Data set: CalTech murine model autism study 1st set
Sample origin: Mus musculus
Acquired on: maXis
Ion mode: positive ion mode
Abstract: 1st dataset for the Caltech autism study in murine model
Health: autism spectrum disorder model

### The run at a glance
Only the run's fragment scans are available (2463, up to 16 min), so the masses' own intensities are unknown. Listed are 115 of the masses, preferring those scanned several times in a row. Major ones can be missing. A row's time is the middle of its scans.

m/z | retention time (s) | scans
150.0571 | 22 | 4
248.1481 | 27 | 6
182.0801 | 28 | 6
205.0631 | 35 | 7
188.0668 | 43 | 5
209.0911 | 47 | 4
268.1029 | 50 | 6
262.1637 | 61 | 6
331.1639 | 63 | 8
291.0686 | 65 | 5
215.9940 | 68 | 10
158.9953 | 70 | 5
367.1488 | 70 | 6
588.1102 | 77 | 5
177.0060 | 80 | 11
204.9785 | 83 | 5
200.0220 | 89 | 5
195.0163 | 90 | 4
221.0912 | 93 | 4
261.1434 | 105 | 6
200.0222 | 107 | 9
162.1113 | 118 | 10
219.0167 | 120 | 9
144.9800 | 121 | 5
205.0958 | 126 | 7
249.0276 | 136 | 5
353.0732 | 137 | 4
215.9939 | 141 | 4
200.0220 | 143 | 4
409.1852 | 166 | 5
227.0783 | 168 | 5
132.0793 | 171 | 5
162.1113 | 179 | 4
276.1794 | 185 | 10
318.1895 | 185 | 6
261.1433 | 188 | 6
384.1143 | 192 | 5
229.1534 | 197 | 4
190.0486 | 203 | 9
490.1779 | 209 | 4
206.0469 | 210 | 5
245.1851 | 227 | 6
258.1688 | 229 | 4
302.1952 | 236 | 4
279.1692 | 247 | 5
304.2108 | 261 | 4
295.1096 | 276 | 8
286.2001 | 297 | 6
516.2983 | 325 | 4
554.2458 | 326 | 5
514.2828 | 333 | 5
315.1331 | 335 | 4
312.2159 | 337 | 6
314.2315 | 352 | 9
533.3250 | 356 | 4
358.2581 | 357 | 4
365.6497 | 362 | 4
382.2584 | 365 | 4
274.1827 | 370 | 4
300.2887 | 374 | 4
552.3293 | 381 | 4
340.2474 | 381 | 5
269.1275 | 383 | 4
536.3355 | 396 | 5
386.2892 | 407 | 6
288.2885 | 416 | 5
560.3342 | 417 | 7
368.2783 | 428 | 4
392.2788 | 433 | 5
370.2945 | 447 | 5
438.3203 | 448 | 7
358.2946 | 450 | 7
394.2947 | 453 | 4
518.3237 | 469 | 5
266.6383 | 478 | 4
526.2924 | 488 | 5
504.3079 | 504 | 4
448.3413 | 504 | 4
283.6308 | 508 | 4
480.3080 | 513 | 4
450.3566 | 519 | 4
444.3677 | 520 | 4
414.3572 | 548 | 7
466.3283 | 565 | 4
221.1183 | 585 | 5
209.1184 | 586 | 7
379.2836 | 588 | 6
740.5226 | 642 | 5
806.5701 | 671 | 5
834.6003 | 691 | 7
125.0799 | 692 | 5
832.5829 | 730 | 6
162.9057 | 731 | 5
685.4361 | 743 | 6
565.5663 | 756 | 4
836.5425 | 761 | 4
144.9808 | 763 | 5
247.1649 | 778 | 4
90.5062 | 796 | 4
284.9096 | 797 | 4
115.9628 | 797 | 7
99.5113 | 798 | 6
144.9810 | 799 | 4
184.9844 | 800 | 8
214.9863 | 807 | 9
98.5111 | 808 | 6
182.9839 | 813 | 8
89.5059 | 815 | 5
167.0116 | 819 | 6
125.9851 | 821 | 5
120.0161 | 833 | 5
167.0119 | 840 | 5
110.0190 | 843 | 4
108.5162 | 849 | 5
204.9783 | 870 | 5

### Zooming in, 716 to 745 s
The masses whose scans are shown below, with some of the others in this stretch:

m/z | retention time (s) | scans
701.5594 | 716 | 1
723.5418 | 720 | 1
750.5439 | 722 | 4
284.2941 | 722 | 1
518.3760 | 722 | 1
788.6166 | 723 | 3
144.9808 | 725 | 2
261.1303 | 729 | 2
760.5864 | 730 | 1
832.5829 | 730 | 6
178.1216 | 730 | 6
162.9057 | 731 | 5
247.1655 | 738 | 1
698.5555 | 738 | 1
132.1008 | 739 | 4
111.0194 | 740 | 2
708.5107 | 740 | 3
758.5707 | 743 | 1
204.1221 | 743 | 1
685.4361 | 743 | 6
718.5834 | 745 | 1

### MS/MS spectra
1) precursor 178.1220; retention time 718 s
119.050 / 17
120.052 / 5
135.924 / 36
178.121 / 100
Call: Composition C11H16NO+; not identified further. A better scan would help confirm this.

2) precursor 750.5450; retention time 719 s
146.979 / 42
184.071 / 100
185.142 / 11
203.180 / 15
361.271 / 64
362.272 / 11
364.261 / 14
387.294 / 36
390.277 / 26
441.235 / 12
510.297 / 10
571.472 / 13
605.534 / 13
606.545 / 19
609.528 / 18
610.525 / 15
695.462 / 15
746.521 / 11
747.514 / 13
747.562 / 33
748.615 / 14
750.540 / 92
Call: Best ion formula, uncertain: C43H77NO7P+. (p = 0.75). Likely class: Glycerophospholipids.
Peak formulas, by exact mass: 184.071 C5H15NO4P+; 361.271 C23H37O3+; 441.235 C23H38O6P+; 510.297 C27H45NO6P+; 571.472 C37H63O4+; 610.525 C37H73NO3P+; 750.540 C43H77NO7P+ precursor

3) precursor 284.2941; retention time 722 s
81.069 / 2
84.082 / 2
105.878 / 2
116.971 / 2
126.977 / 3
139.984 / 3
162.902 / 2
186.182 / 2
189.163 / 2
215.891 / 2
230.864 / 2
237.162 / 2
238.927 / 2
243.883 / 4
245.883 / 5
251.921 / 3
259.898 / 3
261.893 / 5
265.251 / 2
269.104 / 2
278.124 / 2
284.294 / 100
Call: Best ion formula, uncertain: C18H38NO+.

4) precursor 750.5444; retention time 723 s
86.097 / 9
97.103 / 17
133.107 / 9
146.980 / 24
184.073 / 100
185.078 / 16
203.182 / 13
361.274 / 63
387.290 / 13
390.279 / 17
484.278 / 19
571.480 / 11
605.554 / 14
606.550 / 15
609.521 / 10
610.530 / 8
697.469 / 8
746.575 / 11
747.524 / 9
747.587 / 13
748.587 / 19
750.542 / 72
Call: Best ion formula, uncertain: C43H77NO7P+. (p = 0.65). Likely class: Glycerophospholipids.
Peak formulas, by exact mass: 86.097 C5H12N+; 484.278 C25H43NO6P+; 609.521 C41H69O3+; 610.530 C37H73NO3P+; 750.542 C43H77NO7P+ precursor

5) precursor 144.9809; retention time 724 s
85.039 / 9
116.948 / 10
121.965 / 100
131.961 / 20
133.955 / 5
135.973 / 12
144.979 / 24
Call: Best ion formula, uncertain: C2H7ClO3P+. A better scan would help confirm this. Some main peaks are unassigned, so the spectrum may be mixed.

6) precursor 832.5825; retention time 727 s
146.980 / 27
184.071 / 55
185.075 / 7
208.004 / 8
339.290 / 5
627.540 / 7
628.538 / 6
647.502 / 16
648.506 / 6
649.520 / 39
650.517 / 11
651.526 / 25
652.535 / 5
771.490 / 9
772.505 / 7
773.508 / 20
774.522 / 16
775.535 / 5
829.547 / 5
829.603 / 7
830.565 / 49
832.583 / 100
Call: Likely formula C48H82NO8P ([M+H]+, ion C48H83NO8P+). A better scan would help confirm this. (p = 0.85).
Peak formulas, by exact mass: 184.071 C5H15NO4P+; 649.520 C43H69O4+; 650.517 C39H73NO4P+; 773.508 C45H74O8P+ (C3H9N lost); 832.583 C48H83NO8P+ precursor

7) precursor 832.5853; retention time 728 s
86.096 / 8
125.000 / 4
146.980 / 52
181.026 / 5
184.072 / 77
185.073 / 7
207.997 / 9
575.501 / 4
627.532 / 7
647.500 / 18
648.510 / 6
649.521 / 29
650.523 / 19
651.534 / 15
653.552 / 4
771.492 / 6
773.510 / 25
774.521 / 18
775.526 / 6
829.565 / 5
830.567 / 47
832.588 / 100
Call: Mass differences fit C3H9N to 773.510. Fragments with one fitting formula: 86.096 C5H12N+.

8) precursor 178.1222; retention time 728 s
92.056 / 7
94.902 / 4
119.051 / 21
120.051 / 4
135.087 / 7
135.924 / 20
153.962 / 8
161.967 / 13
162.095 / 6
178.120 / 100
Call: Composition C11H16NO+; not identified further. A better scan would help confirm this.

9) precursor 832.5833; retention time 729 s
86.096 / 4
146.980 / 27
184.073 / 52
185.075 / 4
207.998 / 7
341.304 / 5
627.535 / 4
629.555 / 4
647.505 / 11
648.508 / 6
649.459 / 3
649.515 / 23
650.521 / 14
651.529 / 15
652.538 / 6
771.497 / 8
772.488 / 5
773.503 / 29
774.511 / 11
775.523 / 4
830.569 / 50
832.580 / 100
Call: Likely formula C48H82NO8P ([M+H]+, ion C48H83NO8P+). (p = 0.90). Likely class: Glycerophospholipids.
Peak formulas, by exact mass: 86.096 C5H12N+; 207.998 C5H7NO6P+; 341.304 C21H41O3+; 627.535 C41H71O4+; 773.503 C45H74O8P+ (C3H9N lost); 775.523 C45H76O8P+ (C3H7N lost); 832.580 C48H83NO8P+ precursor

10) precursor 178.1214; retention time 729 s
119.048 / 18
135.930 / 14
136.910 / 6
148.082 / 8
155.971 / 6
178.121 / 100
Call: Best ion formula, uncertain: C11H16NO+.

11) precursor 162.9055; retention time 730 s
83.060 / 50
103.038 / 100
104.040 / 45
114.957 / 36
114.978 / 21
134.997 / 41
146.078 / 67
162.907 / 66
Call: Not annotated.

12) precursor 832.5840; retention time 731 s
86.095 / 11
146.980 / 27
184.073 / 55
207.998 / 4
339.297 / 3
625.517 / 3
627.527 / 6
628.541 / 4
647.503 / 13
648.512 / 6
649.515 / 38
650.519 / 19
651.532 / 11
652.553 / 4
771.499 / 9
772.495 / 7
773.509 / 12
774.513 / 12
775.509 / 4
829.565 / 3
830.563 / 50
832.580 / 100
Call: Likely formula C48H82NO8P ([M+H]+, ion C48H83NO8P+). (p = 0.90). Likely class: Glycerophospholipids.
Peak formulas, by exact mass: 86.095 C5H12N+; 207.998 C5H7NO6P+; 647.503 C43H67O4+; 773.509 C45H74O8P+ (C3H9N lost); 832.580 C48H83NO8P+ precursor

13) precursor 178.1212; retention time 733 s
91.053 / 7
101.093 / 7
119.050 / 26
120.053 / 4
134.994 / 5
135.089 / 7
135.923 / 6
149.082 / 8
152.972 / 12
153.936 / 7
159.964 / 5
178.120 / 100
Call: Best ion formula, uncertain: C11H16NO+.

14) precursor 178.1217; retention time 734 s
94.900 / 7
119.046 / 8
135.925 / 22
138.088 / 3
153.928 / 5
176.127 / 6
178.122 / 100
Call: Composition C11H16NO+; not identified further. A better scan would help confirm this.

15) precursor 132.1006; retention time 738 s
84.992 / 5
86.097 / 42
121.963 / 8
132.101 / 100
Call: Composition C6H14NO2+; not identified further. A better scan would help confirm this.

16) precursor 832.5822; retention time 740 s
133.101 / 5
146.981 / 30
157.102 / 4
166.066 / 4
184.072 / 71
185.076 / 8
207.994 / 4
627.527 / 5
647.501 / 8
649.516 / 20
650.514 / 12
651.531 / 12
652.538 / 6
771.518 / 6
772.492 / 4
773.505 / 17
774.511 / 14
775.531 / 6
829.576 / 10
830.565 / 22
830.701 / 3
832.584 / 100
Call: A weak lead: PC 40:7, C48H82NO8P, [M+H]+. (p = 0.69).
Peak formulas, by exact mass: 133.101 C10H13+; 184.072 C5H15NO4P+; 773.505 C45H74O8P+ (C3H9N lost); 832.584 C48H83NO8P+ precursor

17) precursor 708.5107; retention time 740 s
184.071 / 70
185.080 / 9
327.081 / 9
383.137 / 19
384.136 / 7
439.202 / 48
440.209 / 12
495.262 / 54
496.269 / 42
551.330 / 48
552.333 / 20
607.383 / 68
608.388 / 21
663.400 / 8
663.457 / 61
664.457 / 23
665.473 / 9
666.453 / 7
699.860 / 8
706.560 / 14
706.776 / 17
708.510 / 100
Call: Best ion formula, uncertain: C37H75NO9P+. A better scan would help confirm this. (p = 0.74).
Peak formulas, by exact mass: 184.071 C5H15NO4P+; 185.080 C9H13O4+; 439.202 C19H36O9P+; 551.330 C27H52O9P+; 663.457 C35H68O9P+ (C2H7N lost); 665.473 C35H70O9P+ (C2H5N lost); 708.510 C37H75NO9P+ precursor

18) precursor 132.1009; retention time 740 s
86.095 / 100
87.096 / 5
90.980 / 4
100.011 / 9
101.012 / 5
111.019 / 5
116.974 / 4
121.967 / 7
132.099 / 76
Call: Tentatively Leucine, CC(C)CC(N)C(=O)O or a related isomer (C6H13NO2, [M+H]+). (p = 0.59). Likely class: Carboxylic acids and derivatives. A better scan would help confirm this.
Peak formulas, by exact mass: 86.095 C5H12N+ (CH2O2 lost); 132.099 C6H14NO2+ precursor

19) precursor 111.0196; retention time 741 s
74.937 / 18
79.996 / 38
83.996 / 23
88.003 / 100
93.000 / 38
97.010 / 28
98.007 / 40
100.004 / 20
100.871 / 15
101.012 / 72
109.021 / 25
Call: Composition C2H8O3P+; not identified further. A better scan would help confirm this. Some main peaks are unassigned, so the spectrum may be mixed.

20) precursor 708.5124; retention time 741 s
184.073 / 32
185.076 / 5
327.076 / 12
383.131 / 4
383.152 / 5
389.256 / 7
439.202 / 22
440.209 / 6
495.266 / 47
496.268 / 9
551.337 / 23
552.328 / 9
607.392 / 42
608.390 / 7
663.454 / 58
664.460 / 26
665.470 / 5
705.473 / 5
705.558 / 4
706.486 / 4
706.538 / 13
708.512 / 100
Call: Best ion formula, uncertain: C37H75NO9P+. A better scan would help confirm this. (p = 0.76).
Peak formulas, by exact mass: 439.202 C19H36O9P+; 495.266 C23H44O9P+; 552.328 C26H51NO9P+; 607.392 C31H60O9P+; 608.390 C30H59NO9P+; 663.454 C35H68O9P+ (C2H7N lost); 665.470 C35H70O9P+ (C2H5N lost); 708.512 C37H75NO9P+ precursor

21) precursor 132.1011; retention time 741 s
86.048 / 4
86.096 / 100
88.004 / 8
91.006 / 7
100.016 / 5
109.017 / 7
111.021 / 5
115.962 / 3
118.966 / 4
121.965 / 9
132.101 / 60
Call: Tentatively Leucine, CC(C)CC(N)C(=O)O or a related isomer (C6H13NO2, [M+H]+). (p = 0.55). Likely class: Carboxylic acids and derivatives. A better scan would help confirm this.
Peak formulas, by exact mass: 86.096 C5H12N+ (CH2O2 lost); 132.101 C6H14NO2+ precursor

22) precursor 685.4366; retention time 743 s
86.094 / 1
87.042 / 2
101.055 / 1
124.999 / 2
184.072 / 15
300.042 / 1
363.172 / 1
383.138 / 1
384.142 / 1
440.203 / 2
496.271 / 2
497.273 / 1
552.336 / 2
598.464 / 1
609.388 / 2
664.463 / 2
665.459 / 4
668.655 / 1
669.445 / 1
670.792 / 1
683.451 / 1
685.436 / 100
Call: Fragments with one fitting formula: 87.042 C4H7O2+, 86.094 C5H12N+.

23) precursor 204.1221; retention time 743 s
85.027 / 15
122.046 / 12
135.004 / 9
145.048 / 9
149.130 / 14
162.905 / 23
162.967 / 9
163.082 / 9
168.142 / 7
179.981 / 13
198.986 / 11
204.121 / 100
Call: Best ion formula, uncertain: C9H18NO4+.

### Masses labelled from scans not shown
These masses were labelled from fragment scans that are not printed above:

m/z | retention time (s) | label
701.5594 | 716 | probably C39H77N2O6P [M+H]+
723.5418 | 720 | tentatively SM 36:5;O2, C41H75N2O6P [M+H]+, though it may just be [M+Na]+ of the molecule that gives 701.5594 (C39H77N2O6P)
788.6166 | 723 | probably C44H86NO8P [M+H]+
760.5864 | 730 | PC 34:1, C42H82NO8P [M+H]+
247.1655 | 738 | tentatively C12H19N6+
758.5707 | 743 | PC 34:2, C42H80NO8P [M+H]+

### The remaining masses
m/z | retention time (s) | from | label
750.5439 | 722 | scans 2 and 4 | tentatively C43H77NO7P+
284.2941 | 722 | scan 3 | tentatively C18H38NO+
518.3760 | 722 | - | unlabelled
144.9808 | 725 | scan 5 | tentatively C2H7ClO3P+ (the spectrum may be mixed)
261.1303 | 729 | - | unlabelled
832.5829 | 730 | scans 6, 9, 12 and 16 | tentatively PC 40:7, C48H82NO8P [M+H]+
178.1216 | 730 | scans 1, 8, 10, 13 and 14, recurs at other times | probably C11H16NO+ (perhaps background, or a peak's tail)
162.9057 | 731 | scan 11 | unlabelled
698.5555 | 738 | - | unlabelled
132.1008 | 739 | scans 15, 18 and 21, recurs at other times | tentatively Leucine or an isomer, C6H13NO2 [M+H]+ (perhaps background, or a peak's tail)
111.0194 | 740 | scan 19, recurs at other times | probably C2H8O3P+ (the spectrum may be mixed) (perhaps background, or a peak's tail)
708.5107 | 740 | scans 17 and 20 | tentatively C37H75NO9P+
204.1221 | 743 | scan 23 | tentatively C9H18NO4+
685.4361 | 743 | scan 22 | unlabelled
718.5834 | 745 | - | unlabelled